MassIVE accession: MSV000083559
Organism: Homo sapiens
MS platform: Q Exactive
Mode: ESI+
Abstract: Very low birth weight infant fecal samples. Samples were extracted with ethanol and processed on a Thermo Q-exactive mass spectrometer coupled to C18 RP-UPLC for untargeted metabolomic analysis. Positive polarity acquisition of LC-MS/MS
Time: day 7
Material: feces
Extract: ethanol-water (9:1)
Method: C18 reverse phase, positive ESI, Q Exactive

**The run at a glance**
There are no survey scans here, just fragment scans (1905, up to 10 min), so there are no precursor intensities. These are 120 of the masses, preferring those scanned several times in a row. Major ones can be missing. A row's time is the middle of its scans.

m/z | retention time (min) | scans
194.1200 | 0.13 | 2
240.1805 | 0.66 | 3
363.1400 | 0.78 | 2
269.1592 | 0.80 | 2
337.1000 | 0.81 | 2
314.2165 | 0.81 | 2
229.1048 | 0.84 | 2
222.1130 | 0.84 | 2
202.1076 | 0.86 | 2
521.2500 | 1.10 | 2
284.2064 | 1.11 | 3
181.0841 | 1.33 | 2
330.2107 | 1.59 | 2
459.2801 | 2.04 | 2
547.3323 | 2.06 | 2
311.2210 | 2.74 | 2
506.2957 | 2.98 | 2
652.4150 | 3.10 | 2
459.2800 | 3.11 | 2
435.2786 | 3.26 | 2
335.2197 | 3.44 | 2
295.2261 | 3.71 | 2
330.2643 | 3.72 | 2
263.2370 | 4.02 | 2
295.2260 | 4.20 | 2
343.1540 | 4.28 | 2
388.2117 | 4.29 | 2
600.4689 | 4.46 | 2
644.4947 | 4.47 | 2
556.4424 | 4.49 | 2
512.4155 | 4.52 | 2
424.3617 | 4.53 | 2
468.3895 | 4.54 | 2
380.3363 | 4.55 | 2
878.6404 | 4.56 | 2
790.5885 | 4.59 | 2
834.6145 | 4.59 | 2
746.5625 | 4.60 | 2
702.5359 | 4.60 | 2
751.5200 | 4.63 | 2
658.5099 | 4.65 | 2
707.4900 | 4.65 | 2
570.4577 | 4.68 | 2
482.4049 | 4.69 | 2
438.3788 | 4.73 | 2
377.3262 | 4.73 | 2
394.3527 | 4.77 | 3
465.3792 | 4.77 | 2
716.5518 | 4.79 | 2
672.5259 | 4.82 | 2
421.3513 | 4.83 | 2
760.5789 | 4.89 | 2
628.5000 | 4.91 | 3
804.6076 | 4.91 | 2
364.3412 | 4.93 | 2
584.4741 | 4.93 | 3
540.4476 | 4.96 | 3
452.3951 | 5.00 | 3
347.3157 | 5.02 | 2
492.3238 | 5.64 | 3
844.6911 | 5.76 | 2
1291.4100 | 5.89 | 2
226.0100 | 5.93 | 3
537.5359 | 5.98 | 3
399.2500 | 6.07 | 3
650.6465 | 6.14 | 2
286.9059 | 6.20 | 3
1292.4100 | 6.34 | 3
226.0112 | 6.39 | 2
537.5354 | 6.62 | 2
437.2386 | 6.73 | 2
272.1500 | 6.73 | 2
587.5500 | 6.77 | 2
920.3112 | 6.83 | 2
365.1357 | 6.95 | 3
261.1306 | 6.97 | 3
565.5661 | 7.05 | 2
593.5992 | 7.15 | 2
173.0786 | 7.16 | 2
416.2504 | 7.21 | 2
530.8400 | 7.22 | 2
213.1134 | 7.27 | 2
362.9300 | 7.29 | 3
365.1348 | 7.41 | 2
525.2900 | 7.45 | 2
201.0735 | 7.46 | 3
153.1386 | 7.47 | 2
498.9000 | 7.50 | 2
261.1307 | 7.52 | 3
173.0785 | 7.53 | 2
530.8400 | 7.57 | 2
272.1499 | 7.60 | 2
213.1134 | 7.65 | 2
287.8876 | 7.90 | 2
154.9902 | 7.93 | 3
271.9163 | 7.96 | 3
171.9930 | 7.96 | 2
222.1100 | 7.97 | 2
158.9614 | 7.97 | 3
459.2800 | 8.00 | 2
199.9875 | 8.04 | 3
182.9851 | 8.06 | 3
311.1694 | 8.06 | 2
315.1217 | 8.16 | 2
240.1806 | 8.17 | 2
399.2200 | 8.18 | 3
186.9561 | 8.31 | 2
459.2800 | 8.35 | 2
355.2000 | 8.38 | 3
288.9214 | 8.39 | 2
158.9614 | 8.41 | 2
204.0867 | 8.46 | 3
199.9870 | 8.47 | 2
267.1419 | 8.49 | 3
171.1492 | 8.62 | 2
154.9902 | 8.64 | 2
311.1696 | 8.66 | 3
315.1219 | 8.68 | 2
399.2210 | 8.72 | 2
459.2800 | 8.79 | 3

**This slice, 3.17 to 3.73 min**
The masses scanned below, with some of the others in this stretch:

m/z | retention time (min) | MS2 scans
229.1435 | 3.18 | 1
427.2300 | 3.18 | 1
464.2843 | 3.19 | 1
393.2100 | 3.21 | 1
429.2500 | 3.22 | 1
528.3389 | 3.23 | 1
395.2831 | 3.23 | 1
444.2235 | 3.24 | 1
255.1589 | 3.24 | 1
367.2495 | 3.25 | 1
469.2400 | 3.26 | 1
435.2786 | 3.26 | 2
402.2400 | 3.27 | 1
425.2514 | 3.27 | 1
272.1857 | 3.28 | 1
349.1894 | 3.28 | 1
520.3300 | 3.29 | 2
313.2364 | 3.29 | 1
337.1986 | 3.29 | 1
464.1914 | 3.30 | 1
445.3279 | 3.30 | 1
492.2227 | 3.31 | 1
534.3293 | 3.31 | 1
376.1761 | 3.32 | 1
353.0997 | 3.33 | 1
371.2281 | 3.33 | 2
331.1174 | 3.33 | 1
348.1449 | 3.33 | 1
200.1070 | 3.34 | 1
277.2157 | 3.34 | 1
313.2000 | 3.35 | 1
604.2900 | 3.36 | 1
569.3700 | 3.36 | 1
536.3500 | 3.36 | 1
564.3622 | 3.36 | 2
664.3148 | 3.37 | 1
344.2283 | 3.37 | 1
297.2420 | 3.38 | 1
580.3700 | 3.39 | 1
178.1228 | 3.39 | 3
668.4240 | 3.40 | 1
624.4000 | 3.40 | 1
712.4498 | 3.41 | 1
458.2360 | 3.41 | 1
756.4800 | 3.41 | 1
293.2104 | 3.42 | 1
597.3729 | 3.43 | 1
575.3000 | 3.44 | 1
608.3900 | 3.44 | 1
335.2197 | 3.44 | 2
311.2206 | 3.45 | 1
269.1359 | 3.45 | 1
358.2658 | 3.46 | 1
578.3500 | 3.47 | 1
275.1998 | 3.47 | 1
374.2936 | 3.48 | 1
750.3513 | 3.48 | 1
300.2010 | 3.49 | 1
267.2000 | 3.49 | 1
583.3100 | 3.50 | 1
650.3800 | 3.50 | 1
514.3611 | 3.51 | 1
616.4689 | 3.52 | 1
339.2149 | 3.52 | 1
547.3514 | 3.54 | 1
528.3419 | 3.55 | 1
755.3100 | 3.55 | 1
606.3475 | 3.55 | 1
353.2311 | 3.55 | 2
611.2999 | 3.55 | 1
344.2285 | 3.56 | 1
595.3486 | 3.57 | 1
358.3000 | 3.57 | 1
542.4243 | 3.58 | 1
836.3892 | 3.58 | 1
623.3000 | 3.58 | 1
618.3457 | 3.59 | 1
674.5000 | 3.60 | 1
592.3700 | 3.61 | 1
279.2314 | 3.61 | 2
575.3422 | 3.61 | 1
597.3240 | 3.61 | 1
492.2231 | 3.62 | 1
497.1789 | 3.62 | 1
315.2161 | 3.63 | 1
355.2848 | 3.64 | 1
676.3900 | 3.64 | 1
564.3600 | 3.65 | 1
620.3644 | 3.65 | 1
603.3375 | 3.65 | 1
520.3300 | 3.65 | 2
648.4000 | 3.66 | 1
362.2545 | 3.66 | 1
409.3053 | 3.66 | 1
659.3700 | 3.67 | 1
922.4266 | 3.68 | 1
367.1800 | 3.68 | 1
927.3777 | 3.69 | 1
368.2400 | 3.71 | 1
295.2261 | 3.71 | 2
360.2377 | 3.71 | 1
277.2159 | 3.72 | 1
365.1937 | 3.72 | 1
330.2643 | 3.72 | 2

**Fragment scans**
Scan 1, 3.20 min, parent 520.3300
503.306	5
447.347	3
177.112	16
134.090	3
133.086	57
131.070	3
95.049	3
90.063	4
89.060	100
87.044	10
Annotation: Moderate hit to undecaethylene glycol, OCCOCCOCCOCCOCCOCCOCCOCCOCCOCCOCCO; C22H46O12 as [M+NH4]+. The formula is firmer than the structure. (Organic oxygen compounds / Organooxygen compounds).
Fragment ions:
m/z 87.044 C4H7O2+
m/z 89.060 C4H9O2+
m/z 131.070 C6H11O3+
m/z 177.112 C8H17O4+
m/z 503.306 C22H47O12+ loss of NH3

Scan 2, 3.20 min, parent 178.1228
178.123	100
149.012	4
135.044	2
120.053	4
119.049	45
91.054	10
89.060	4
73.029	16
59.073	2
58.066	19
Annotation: Ion formula C11H16NO+; adduct and structure open. Estimated probability 1.00.
Fragment ions:
m/z 58.066 C3H8N+
m/z 91.054 C7H7+ loss of C4H9NO
m/z 119.049 C8H7O+ loss of C3H9N
m/z 178.123 precursor
Ranked candidates for C11H16NO [M]+:
0.34 (3-formylphenyl)methyl-trimethylazanium, C[N+](C)(C)Cc1cccc(C=O)c1
0.27 (2-formylphenyl)methyl-trimethylazanium, C[N+](C)(C)Cc1ccccc1C=O
0.16 trimethyl(phenacyl)azanium, C[N+](C)(C)CC(=O)c1ccccc1
0.04 (4-formylphenyl)methyl-trimethylazanium, C[N+](C)(C)Cc1ccc(C=O)cc1
0.19 not listed

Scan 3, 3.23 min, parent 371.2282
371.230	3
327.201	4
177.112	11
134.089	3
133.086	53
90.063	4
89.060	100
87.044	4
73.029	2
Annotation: [M+H]+ of C16H34O9: Octaethylene glycol, OCCOCCOCCOCCOCCOCCOCCOCCO. Estimated probability 0.91. Class: Organooxygen compounds.
Fragment ions:
m/z 89.060 C4H9O2+ (*CCOCCO)
m/z 177.112 C8H17O4+ (*CCOCCOCCOCCO)
m/z 327.201 C14H31O8+ loss of C2H4O
m/z 371.230 precursor
Ranked candidates for C16H34O9 [M+H]+:
0.91 Octaethylene glycol, OCCOCCOCCOCCOCCOCCOCCOCCO
0.09 not listed

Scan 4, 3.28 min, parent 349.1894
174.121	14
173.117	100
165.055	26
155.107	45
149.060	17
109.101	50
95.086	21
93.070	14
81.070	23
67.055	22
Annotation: Small ions: 109.101 C8H13+, 95.086 C7H11+, 93.070 C7H9+, 81.070 C6H9+, 67.055 C5H7+. Formula: undetermined. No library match.

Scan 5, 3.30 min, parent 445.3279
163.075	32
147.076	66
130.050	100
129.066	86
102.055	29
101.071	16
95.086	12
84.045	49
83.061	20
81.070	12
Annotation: Ion C23H45N2O6+, likely [M+H]+ of C23H44N2O6; structure open. Estimated probability 0.95. Class: Carboxylic acids and derivatives.
Fragment ions:
m/z 81.070 C6H9+
m/z 83.061 C4H7N2+
m/z 84.045 C4H6NO+
m/z 95.086 C7H11+
m/z 101.071 C4H9N2O+
m/z 102.055 C4H8NO2+
m/z 129.066 C5H9N2O2+
m/z 130.050 C5H8NO3+
m/z 147.076 C5H11N2O3+
m/z 163.075 C10H11O2+

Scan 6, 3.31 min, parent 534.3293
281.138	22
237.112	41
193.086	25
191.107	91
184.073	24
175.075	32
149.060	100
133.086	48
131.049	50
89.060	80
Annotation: Small ions: 89.060 C4H9O2+. Possible markers: 89.060 (polyethylene glycol unit). Ranked ion formulas (unconfirmed): C26H48NO10+, score 0.17. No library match.

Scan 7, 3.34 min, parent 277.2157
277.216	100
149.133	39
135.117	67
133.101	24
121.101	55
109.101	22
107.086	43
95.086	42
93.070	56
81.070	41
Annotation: Ion formula C18H29O2+; adduct and structure open. Estimated probability 1.00. Class: Fatty Acyls.
Fragment ions:
m/z 81.070 C6H9+
m/z 93.070 C7H9+
m/z 95.086 C7H11+
m/z 107.086 C8H11+
m/z 109.101 C8H13+
m/z 121.101 C9H13+
m/z 135.117 C10H15+
m/z 149.133 C11H17+
m/z 277.216 precursor

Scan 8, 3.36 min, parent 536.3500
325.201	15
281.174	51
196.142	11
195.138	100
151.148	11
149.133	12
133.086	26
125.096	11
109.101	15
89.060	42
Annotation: Small ions: 151.148 C11H19+, 149.133 C11H17+, 109.101 C8H13+, 89.060 C4H9O2+. Possible markers: 89.060 (polyethylene glycol unit). Formula: undetermined. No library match.

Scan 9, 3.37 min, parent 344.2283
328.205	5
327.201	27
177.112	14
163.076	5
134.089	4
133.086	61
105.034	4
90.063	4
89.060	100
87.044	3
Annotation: [M+NH4]+ of C14H30O8: heptaethylene glycol, OCCOCCOCCOCCOCCOCCOCCO. Estimated probability 0.96. Class: Organooxygen compounds.
Fragment ions:
m/z 89.060 C4H9O2+ (*CCOCCO)
m/z 163.076 C10H11O2+
m/z 177.112 C8H17O4+ (*CCOCCOCCOCCO)
m/z 327.201 C14H31O8+ loss of NH3
Ranked candidates for C14H30O8 [M+NH4]+:
0.96 heptaethylene glycol, OCCOCCOCCOCCOCCOCCOCCO
0.04 not listed

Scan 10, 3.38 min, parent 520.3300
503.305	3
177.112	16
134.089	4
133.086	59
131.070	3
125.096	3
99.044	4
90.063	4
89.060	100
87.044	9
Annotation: Formula C22H46O12, ion [M+NH4]+. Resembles undecaethylene glycol (OCCOCCOCCOCCOCCOCCOCCOCCOCCOCCOCCO) but not peak for peak; possibly an isomer. Class: Organooxygen compounds.
Fragment ions:
m/z 87.044 C4H7O2+
m/z 89.060 C4H9O2+
m/z 131.070 C6H11O3+
m/z 177.112 C8H17O4+
m/z 503.305 C22H47O12+ loss of NH3

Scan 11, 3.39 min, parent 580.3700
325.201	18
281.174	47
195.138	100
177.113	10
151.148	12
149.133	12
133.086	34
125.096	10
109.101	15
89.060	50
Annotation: Small ions: 151.148 C11H19+, 149.133 C11H17+, 109.101 C8H13+, 89.060 C4H9O2+. Possible markers: 89.060 (polyethylene glycol unit). Formula: undetermined. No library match.

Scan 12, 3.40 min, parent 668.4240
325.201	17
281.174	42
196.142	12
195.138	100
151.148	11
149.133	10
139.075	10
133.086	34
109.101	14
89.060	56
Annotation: Ion C32H62NO13+, likely [M+NH4]+ of C32H58O13; structure open. Estimated probability 0.95.
Fragment ions:
m/z 89.060 C4H9O2+
m/z 109.101 C8H13+
m/z 139.075 C8H11O2+
m/z 149.133 C11H17+
m/z 151.148 C11H19+
m/z 195.138 C12H19O2+
m/z 281.174 C16H25O4+
m/z 325.201 C18H29O5+

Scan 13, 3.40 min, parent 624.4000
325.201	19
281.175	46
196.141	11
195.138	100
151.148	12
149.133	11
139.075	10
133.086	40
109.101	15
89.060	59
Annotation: Ion C30H58NO12+, likely [M+NH4]+ of C30H54O12; structure open. Estimated probability 0.91.
Fragment ions:
m/z 89.060 C4H9O2+
m/z 109.101 C8H13+
m/z 139.075 C8H11O2+
m/z 149.133 C11H17+
m/z 151.148 C11H19+
m/z 195.138 C12H19O2+
m/z 281.175 C16H25O4+
m/z 325.201 C18H29O5+

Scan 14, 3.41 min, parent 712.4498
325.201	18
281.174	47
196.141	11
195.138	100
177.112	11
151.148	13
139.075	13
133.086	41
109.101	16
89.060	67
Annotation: Small ions: 151.148 C11H19+, 109.101 C8H13+, 89.060 C4H9O2+. Possible markers: 89.060 (polyethylene glycol unit). Formula: undetermined. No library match.

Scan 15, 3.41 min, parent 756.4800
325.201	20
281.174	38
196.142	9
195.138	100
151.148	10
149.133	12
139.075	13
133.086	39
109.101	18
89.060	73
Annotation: Small ions: 151.148 C11H19+, 149.133 C11H17+, 109.101 C8H13+, 89.060 C4H9O2+. Possible markers: 89.060 (polyethylene glycol unit). Formula: undetermined. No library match.

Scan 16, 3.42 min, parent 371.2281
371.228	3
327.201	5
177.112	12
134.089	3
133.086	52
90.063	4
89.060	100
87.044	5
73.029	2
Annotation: [M+H]+ of C16H34O9: Octaethylene glycol, OCCOCCOCCOCCOCCOCCOCCOCCO. Estimated probability 0.91. Class: Organooxygen compounds.
Fragment ions:
m/z 87.044 C4H7O2+
m/z 89.060 C4H9O2+ (*CCOCCO)
m/z 177.112 C8H17O4+ (*CCOCCOCCOCCO)
m/z 327.201 C14H31O8+ loss of C2H4O
m/z 371.228 precursor
Ranked candidates for C16H34O9 [M+H]+:
0.91 Octaethylene glycol, OCCOCCOCCOCCOCCOCCOCCOCCO
0.09 not listed

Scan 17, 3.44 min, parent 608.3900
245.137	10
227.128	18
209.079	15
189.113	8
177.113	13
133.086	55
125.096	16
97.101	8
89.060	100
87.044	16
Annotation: Small ions: 97.101 C7H13+, 89.060 C4H9O2+, 87.044 C4H7O2+. Possible markers: 89.060 (polyethylene glycol unit). Formula: undetermined. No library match.

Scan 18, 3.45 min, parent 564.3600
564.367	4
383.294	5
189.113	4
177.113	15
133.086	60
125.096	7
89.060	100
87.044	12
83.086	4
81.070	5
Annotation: C24H50O13, [M+NH4]+: dodecaethylene glycol or an isomer (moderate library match). OCCOCCOCCOCCOCCOCCOCCOCCOCCOCCOCCOCCO. Belongs to Organooxygen compounds.
Fragment ions:
m/z 87.044 C4H7O2+
m/z 89.060 C4H9O2+
m/z 177.113 C8H17O4+

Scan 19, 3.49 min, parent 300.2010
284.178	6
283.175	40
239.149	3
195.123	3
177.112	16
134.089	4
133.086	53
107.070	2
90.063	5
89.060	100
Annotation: [M+NH4]+ of C12H26O7: Hexaethylene glycol, OCCOCCOCCOCCOCCOCCO. Estimated probability 0.94. Class: Organooxygen compounds.
Fragment ions:
m/z 89.060 C4H9O2+ (*CCOCCO)
m/z 283.175 C12H27O7+ loss of NH3
Ranked candidates for C12H26O7 [M+NH4]+:
0.94 Hexaethylene glycol, OCCOCCOCCOCCOCCOCCO
0.06 not listed

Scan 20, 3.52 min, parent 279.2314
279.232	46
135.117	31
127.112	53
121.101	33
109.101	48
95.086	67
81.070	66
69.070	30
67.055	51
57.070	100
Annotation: Ion formula C18H31O2+; adduct and structure open. Estimated probability 1.00.
Fragment ions:
m/z 57.070 C4H9+
m/z 67.055 C5H7+
m/z 69.070 C5H9+
m/z 81.070 C6H9+
m/z 95.086 C7H11+
m/z 109.101 C8H13+
m/z 121.101 C9H13+
m/z 127.112 C8H15O+
m/z 135.117 C10H15+
m/z 279.232 precursor

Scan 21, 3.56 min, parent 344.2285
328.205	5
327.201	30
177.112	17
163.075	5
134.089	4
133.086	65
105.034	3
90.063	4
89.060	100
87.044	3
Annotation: [M+NH4]+ of C14H30O8: heptaethylene glycol, OCCOCCOCCOCCOCCOCCOCCO. Estimated probability 0.96. Class: Organooxygen compounds.
Fragment ions:
m/z 89.060 C4H9O2+ (*CCOCCO)
m/z 163.075 C10H11O2+
m/z 177.112 C8H17O4+ (*CCOCCOCCOCCO)
m/z 327.201 C14H31O8+ loss of NH3
Ranked candidates for C14H30O8 [M+NH4]+:
0.96 heptaethylene glycol, OCCOCCOCCOCCOCCOCCOCCO
0.04 not listed

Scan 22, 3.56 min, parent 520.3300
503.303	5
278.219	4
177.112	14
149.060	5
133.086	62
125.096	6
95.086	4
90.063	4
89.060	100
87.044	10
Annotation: Formula C22H46O12, ion [M+NH4]+. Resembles undecaethylene glycol (O(CCO)CCOCCOCCOCCOCCOCCOCCOCCOCCOCCO) but not peak for peak; possibly an isomer. Class: Organic oxygen compounds > Organooxygen compounds.
Fragment ions:
m/z 87.044 C4H7O2+
m/z 89.060 C4H9O2+
m/z 177.112 C8H17O4+

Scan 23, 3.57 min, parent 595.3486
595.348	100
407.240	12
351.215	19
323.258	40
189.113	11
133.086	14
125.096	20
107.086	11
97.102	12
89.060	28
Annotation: Ion formula probably C32H51O10+. A better scan would help confirm this. Estimated probability 0.70.
Fragment ions:
m/z 89.060 C4H9O2+
m/z 97.102 C7H13+
m/z 107.086 C8H11+
m/z 125.096 C8H13O+
m/z 189.113 C9H17O4+
m/z 323.258 C20H35O3+
m/z 351.215 C20H31O5+
m/z 595.348 precursor

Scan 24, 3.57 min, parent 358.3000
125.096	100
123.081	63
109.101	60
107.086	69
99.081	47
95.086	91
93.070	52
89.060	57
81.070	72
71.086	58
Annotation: Small ions: 109.101 C8H13+, 107.086 C8H11+, 95.086 C7H11+, 93.070 C7H9+, 89.060 C4H9O2+, 81.070 C6H9+, 71.086 C5H11+. Possible markers: 89.060 (polyethylene glycol unit). Formula: undetermined. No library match.

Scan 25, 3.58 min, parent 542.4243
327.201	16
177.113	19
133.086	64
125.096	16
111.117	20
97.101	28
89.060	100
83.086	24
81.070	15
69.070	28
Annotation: [M+NH4]+ of C27H56O9; a weak lead is CCCCCCCCCCCOCCOCCOCCOCCOCCOCCOCCOCCO or something close to it. Estimated probability 0.51. Class: Organooxygen compounds. A better scan would help confirm this.
Fragment ions:
m/z 69.070 C5H9+
m/z 81.070 C6H9+
m/z 83.086 C6H11+
m/z 89.060 C4H9O2+
m/z 97.101 C7H13+
m/z 111.117 C8H15+
m/z 125.096 C8H13O+
m/z 177.113 C8H17O4+
m/z 327.201 C14H31O8+
Ranked candidates for C27H56O9 [M+NH4]+:
0.34 CCCCCCCCCCCOCCOCCOCCOCCOCCOCCOCCOCCO
0.66 not listed

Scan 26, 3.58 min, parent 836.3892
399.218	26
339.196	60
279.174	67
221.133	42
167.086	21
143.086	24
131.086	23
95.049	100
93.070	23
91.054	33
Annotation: Small ions: 143.086 C11H11+, 131.086 C10H11+, 93.070 C7H9+, 91.054 C7H7+. Possible markers: 91.054 (benzyl or tropylium). Formula: undetermined. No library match.

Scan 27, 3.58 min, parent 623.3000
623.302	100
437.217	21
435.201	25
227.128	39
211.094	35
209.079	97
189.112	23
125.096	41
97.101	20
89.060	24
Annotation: Ion formula probably C30H48NaO12+. Estimated probability 0.58.
Fragment ions:
m/z 89.060 C4H9O2+
m/z 97.101 C7H13+
m/z 125.096 C8H13O+
m/z 189.112 C9H17O4+
m/z 209.079 C9H14NaO4+
m/z 211.094 C9H16NaO4+
m/z 227.128 C12H19O4+
m/z 623.302 precursor

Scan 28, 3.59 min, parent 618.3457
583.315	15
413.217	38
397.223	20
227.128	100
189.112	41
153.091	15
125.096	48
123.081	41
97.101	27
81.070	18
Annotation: Small ions: 97.101 C7H13+, 81.070 C6H9+. Ranked ion formulas (unconfirmed): C30H52NO12+, score 0.10. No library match.

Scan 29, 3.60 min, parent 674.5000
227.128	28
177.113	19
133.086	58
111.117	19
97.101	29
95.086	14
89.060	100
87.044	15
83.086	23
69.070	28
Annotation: [M+NH4]+ of C33H68O12; a weak lead is CCCCCCCCCCCOCCOCCOCCOCCOCCOCCOCCOCCOCCOCCOCCO or something close to it. Estimated probability 0.51.
Fragment ions:
m/z 69.070 C5H9+
m/z 83.086 C6H11+
m/z 87.044 C4H7O2+
m/z 89.060 C4H9O2+
m/z 95.086 C7H11+
m/z 97.101 C7H13+
m/z 111.117 C8H15+
m/z 177.113 C8H17O4+
m/z 227.128 C12H19O4+
Ranked candidates for C33H68O12 [M+NH4]+:
0.11 CCCCCCCCCCCOCCOCCOCCOCCOCCOCCOCCOCCOCCOCCOCCO
0.89 not listed

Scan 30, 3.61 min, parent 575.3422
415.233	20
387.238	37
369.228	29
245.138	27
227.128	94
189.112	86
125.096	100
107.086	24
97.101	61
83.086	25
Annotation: Ion formula probably C29H51O11+.
Fragment ions:
m/z 83.086 C6H11+
m/z 97.101 C7H13+
m/z 107.086 C8H11+
m/z 125.096 C8H13O+
m/z 189.112 C9H17O4+
m/z 227.128 C12H19O4+
m/z 245.138 C12H21O5+
m/z 369.228 C20H33O6+
m/z 387.238 C20H35O7+
m/z 415.233 C21H35O8+

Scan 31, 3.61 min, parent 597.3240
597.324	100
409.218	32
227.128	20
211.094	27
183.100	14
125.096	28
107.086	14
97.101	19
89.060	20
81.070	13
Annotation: Ion formula probably C29H50NaO11+.
Fragment ions:
m/z 81.070 C6H9+
m/z 89.060 C4H9O2+
m/z 97.101 C7H13+
m/z 107.086 C8H11+
m/z 125.096 C8H13O+
m/z 183.100 C8H16NaO3+
m/z 211.094 C9H16NaO4+
m/z 227.128 C12H19O4+
m/z 409.218 C20H34NaO7+
m/z 597.324 precursor

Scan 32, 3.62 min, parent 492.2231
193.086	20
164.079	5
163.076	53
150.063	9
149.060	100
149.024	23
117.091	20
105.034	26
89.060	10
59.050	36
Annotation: Ion C25H34NO9+, likely [M+NH4]+ of C25H30O9; structure open. Estimated probability 0.99. Class: Benzene and substituted derivatives.
Fragment ions:
m/z 59.050 C3H7O+
m/z 89.060 C4H9O2+
m/z 105.034 C7H5O+
m/z 117.091 C6H13O2+
m/z 149.024 C8H5O3+
m/z 149.060 C9H9O2+
m/z 163.076 C10H11O2+
m/z 193.086 C11H13O3+

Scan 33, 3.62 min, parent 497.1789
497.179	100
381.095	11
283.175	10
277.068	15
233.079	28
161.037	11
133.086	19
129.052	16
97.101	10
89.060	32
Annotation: Comes out with scan 32, and the two masses fit one molecule, C25H30O9, as [M+NH4]+ there and [M+Na]+ here. That would make the ion C25H30NaO9+.
Fragment ions:
m/z 89.060 C4H9O2+
m/z 97.101 C7H13+
m/z 129.052 C4H10NaO3+
m/z 233.079 C11H14NaO4+
m/z 277.068 C12H14NaO6+
m/z 381.095 C19H18NaO7+
m/z 497.179 precursor

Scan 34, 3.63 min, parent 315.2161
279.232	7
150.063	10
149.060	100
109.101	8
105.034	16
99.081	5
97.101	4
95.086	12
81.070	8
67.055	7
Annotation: Ion C17H31O5+, likely [M+H]+ of C17H30O5; structure open. Estimated probability 0.79.
Fragment ions:
m/z 67.055 C5H7+
m/z 81.070 C6H9+
m/z 95.086 C7H11+
m/z 99.081 C6H11O+
m/z 105.034 C7H5O+
m/z 109.101 C8H13+
m/z 149.060 C9H9O2+

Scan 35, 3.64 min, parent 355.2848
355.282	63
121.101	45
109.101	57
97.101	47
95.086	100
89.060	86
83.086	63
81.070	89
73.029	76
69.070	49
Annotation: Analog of MG 18:1; mass difference -2.0157, -H2. Likely C21H38O4, observed as [M+H]+. The link is tentative.
Fragment ions:
m/z 69.070 C5H9+
m/z 81.070 C6H9+
m/z 83.086 C6H11+
m/z 95.086 C7H11+
m/z 97.101 C7H13+
m/z 109.101 C8H13+
m/z 121.101 C9H13+
m/z 355.282 precursor

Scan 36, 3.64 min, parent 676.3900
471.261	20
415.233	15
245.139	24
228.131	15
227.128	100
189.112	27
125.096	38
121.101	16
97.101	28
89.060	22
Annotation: Small ions: 121.101 C9H13+, 97.101 C7H13+, 89.060 C4H9O2+. Possible markers: 89.060 (polyethylene glycol unit). Ranked ion formulas (unconfirmed): C33H58NO13+, score 0.22. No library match.

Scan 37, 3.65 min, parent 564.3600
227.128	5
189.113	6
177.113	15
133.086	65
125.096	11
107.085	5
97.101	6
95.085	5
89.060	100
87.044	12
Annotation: [M+NH4]+ of C24H50O13. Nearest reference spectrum dodecaethylene glycol, OCCOCCOCCOCCOCCOCCOCCOCCOCCOCCOCCOCCO; the fit is partial, so an isomer is as likely. Class: Organic oxygen compounds > Organooxygen compounds.
Fragment ions:
m/z 87.044 C4H7O2+
m/z 89.060 C4H9O2+
m/z 177.113 C8H17O4+

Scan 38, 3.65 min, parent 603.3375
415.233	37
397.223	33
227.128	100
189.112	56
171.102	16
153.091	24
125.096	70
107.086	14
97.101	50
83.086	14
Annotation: Ion formula probably C30H51O12+.
Fragment ions:
m/z 83.086 C6H11+
m/z 97.101 C7H13+
m/z 107.086 C8H11+
m/z 125.096 C8H13O+
m/z 153.091 C9H13O2+
m/z 171.102 C9H15O3+
m/z 189.112 C9H17O4+
m/z 227.128 C12H19O4+
m/z 397.223 C21H33O7+
m/z 415.233 C21H35O8+

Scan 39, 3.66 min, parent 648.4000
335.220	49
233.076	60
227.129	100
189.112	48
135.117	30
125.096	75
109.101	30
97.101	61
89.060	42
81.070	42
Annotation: Small ions: 135.117 C10H15+, 109.101 C8H13+, 97.101 C7H13+, 89.060 C4H9O2+, 81.070 C6H9+. Possible markers: 89.060 (polyethylene glycol unit). Formula: undetermined. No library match.

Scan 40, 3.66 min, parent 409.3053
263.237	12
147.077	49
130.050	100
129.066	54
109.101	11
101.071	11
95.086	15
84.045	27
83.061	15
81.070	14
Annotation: Ion C23H41N2O4+, likely [M+H]+ of C23H40N2O4; structure open. Estimated probability 0.90. Class: Carboxylic acids and derivatives.
Fragment ions:
m/z 81.070 C6H9+
m/z 83.061 C4H7N2+
m/z 84.045 C4H6NO+
m/z 95.086 C7H11+
m/z 101.071 C4H9N2O+
m/z 109.101 C8H13+
m/z 129.066 C5H9N2O2+
m/z 130.050 C5H8NO3+
m/z 147.077 C5H11N2O3+
m/z 263.237 C18H31O+

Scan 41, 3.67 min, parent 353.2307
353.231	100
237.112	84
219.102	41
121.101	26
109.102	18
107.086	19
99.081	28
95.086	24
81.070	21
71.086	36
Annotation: Ion formula C20H33O5+; adduct and structure open. Estimated probability 1.00.
Fragment ions:
m/z 71.086 C5H11+
m/z 81.070 C6H9+
m/z 95.086 C7H11+
m/z 99.081 C6H11O+
m/z 107.086 C8H11+
m/z 109.102 C8H13+
m/z 121.101 C9H13+
m/z 237.112 C13H17O4+
m/z 353.231 precursor

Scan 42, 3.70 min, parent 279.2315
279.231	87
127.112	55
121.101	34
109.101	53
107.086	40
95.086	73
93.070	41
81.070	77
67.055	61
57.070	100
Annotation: Ion formula C18H31O2+; adduct and structure open. Estimated probability 1.00.
Fragment ions:
m/z 57.070 C4H9+
m/z 67.055 C5H7+
m/z 81.070 C6H9+
m/z 93.070 C7H9+
m/z 95.086 C7H11+
m/z 107.086 C8H11+
m/z 109.101 C8H13+
m/z 121.101 C9H13+
m/z 127.112 C8H15O+
m/z 279.231 precursor

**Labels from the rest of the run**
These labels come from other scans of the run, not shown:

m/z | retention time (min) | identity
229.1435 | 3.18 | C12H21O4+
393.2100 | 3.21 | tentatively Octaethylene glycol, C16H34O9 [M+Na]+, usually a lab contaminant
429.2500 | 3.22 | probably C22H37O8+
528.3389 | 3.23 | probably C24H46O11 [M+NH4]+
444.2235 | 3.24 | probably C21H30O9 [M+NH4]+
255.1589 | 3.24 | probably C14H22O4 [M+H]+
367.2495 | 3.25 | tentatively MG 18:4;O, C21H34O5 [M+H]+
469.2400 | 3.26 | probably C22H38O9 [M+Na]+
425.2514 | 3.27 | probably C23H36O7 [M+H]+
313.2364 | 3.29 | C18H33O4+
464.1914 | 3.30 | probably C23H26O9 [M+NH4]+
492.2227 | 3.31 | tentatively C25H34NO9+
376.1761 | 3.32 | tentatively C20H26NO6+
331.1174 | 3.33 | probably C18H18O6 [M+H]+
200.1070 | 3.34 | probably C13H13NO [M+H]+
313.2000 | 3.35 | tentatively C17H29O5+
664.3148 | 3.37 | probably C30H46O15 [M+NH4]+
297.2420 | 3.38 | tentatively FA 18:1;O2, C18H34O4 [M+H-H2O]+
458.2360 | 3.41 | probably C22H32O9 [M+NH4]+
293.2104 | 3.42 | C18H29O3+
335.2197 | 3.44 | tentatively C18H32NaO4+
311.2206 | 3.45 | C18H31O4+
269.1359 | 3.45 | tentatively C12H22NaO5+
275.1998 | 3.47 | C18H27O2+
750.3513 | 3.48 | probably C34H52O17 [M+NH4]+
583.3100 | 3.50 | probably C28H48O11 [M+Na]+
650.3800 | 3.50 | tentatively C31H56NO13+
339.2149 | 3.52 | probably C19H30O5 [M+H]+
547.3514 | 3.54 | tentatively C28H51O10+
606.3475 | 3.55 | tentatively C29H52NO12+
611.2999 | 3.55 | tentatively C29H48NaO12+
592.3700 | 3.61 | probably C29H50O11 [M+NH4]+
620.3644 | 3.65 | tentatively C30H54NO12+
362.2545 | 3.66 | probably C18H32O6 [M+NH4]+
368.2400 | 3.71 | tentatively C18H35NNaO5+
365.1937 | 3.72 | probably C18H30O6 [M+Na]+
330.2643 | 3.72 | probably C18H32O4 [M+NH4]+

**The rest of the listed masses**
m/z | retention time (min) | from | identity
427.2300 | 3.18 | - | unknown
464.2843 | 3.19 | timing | probably [M+NH4]+ of the molecule that gives 469.2400 (C22H38O9)
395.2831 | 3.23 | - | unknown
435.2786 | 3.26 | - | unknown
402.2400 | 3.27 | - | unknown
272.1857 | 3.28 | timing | probably [M+NH4]+ of the molecule that gives 255.1589 (C14H22O4)
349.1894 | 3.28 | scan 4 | unknown
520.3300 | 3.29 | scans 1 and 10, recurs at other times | tentatively undecaethylene glycol or an isomer, C22H46O12 [M+NH4]+, usually a lab contaminant (perhaps background, or a peak's tail)
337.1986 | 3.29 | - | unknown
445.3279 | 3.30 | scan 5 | probably C23H44N2O6 [M+H]+
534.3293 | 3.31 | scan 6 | unknown
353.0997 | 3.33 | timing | probably [M+Na]+ of the molecule that gives 331.1174 (C18H18O6)
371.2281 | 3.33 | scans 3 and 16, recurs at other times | Octaethylene glycol, C16H34O9 [M+H]+, usually a lab contaminant (perhaps background, or a peak's tail)
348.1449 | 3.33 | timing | probably [M+NH4]+ of the molecule that gives 331.1174 (C18H18O6)
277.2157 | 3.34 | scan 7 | C18H29O2+
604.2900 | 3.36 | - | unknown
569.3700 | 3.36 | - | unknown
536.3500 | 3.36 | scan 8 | unknown
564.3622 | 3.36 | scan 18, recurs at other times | tentatively dodecaethylene glycol or an isomer, C24H50O13 [M+NH4]+, usually a lab contaminant (perhaps background, or a peak's tail)
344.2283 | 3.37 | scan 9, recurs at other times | heptaethylene glycol, C14H30O8 [M+NH4]+, usually a lab contaminant (perhaps background, or a peak's tail)
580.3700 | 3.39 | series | probably an ethoxylated polymer, one of a series 44.026 Da apart in neutral mass
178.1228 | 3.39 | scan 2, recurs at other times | C11H16NO+ (perhaps background, or a peak's tail)
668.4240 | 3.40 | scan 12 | probably C32H58O13 [M+NH4]+, in a PEG-type series, so probably a contaminant
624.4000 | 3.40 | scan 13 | probably C30H54O12 [M+NH4]+, in a PEG-type series, so probably a contaminant
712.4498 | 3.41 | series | probably an ethoxylated polymer, one of a series 44.026 Da apart in neutral mass
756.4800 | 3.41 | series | probably an ethoxylated polymer, one of a series 44.026 Da apart in neutral mass
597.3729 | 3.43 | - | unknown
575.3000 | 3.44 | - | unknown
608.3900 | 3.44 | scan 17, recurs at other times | unknown (perhaps background, or a peak's tail)
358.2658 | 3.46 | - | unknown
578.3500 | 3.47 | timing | probably [M+NH4]+ of the molecule that gives 583.3100 (C28H48O11)
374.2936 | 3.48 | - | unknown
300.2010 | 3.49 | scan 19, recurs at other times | Hexaethylene glycol, C12H26O7 [M+NH4]+, usually a lab contaminant (perhaps background, or a peak's tail)
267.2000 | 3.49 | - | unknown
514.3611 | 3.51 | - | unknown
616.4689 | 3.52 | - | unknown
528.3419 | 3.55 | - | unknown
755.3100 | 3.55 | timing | probably [M+Na]+ of the molecule that gives 750.3513 (C34H52O17)
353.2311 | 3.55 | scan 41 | C20H33O5+
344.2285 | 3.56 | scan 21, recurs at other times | heptaethylene glycol, C14H30O8 [M+NH4]+, usually a lab contaminant (perhaps background, or a peak's tail)
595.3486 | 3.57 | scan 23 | tentatively C32H51O10+
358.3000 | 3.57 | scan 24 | unknown
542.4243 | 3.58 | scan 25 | tentatively CCCCCCCCCCCOCCOCCOCCOCCOCCOCCOCCOCCO or an isomer, C27H56O9 [M+NH4]+, usually a lab contaminant
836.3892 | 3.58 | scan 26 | unknown
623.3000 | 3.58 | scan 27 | tentatively C30H48NaO12+
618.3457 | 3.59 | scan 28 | unknown
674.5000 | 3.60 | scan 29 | tentatively CCCCCCCCCCCOCCOCCOCCOCCOCCOCCOCCOCCOCCOCCOCCO or an isomer, C33H68O12 [M+NH4]+, usually a lab contaminant
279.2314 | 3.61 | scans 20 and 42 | C18H31O2+
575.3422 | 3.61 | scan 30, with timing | probably [M+H]+ of the molecule that gives 592.3700 (C29H50O11)
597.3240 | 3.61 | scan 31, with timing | probably [M+Na]+ of the molecule that gives 592.3700 (C29H50O11)
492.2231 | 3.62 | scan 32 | probably C25H30O9 [M+NH4]+
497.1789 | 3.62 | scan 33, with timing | probably [M+Na]+ of the molecule that gives 492.2231 (C25H30O9)
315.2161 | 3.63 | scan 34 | probably C17H30O5 [M+H]+
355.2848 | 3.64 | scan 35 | probably C21H38O4 [M+H]+
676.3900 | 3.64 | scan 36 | unknown
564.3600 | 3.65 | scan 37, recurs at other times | tentatively dodecaethylene glycol or an isomer, C24H50O13 [M+NH4]+, usually a lab contaminant (perhaps background, or a peak's tail)
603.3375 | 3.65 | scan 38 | tentatively C30H51O12+
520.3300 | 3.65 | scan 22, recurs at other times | tentatively undecaethylene glycol or an isomer, C22H46O12 [M+NH4]+, usually a lab contaminant (perhaps background, or a peak's tail)
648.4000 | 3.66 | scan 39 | unknown
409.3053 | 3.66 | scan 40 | probably C23H40N2O4 [M+H]+
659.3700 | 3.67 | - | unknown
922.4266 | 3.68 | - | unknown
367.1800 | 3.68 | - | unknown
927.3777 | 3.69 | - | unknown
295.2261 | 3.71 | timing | probably [M+H-H2O]+ of the molecule that gives 330.2643 (C18H32O4)
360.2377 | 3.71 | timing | probably [M+NH4]+ of the molecule that gives 365.1937 (C18H30O6)
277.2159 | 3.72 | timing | probably [M+H-2H2O]+ of the molecule that gives 330.2643 (C18H32O4)

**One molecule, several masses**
- At 3.24 min, 2 masses probably come from one molecule, C14H22O4: 255.1589 [M+H]+ and 272.1857 [M+NH4]+.
- At 3.26 min, 2 masses probably come from one molecule, C22H38O9: 469.2400 [M+Na]+ and 464.2843 [M+NH4]+.
- At 3.33 min, 3 masses probably come from one molecule, C18H18O6: 331.1174 [M+H]+, 353.0997 [M+Na]+ and 348.1449 [M+NH4]+.
- At 3.48 min, 2 masses probably come from one molecule, C34H52O17: 750.3513 [M+NH4]+ and 755.3100 [M+Na]+.
- At 3.50 min, 2 masses probably come from one molecule, C28H48O11: 583.3100 [M+Na]+ and 578.3500 [M+NH4]+.
- At 3.61 min, 3 masses probably come from one molecule, C29H50O11: 592.3700 [M+NH4]+, 575.3422 [M+H]+ and 597.3240 [M+Na]+.
- At 3.62 min, 2 masses probably come from one molecule, C25H30O9: 492.2231 [M+NH4]+ and 497.1789 [M+Na]+.
- At 3.72 min, 2 masses probably come from one molecule, C18H30O6: 365.1937 [M+Na]+ and 360.2377 [M+NH4]+.
- At 3.72 min, 3 masses probably come from one molecule, C18H32O4: 330.2643 [M+NH4]+, 295.2261 [M+H-H2O]+ and 277.2159 [M+H-2H2O]+.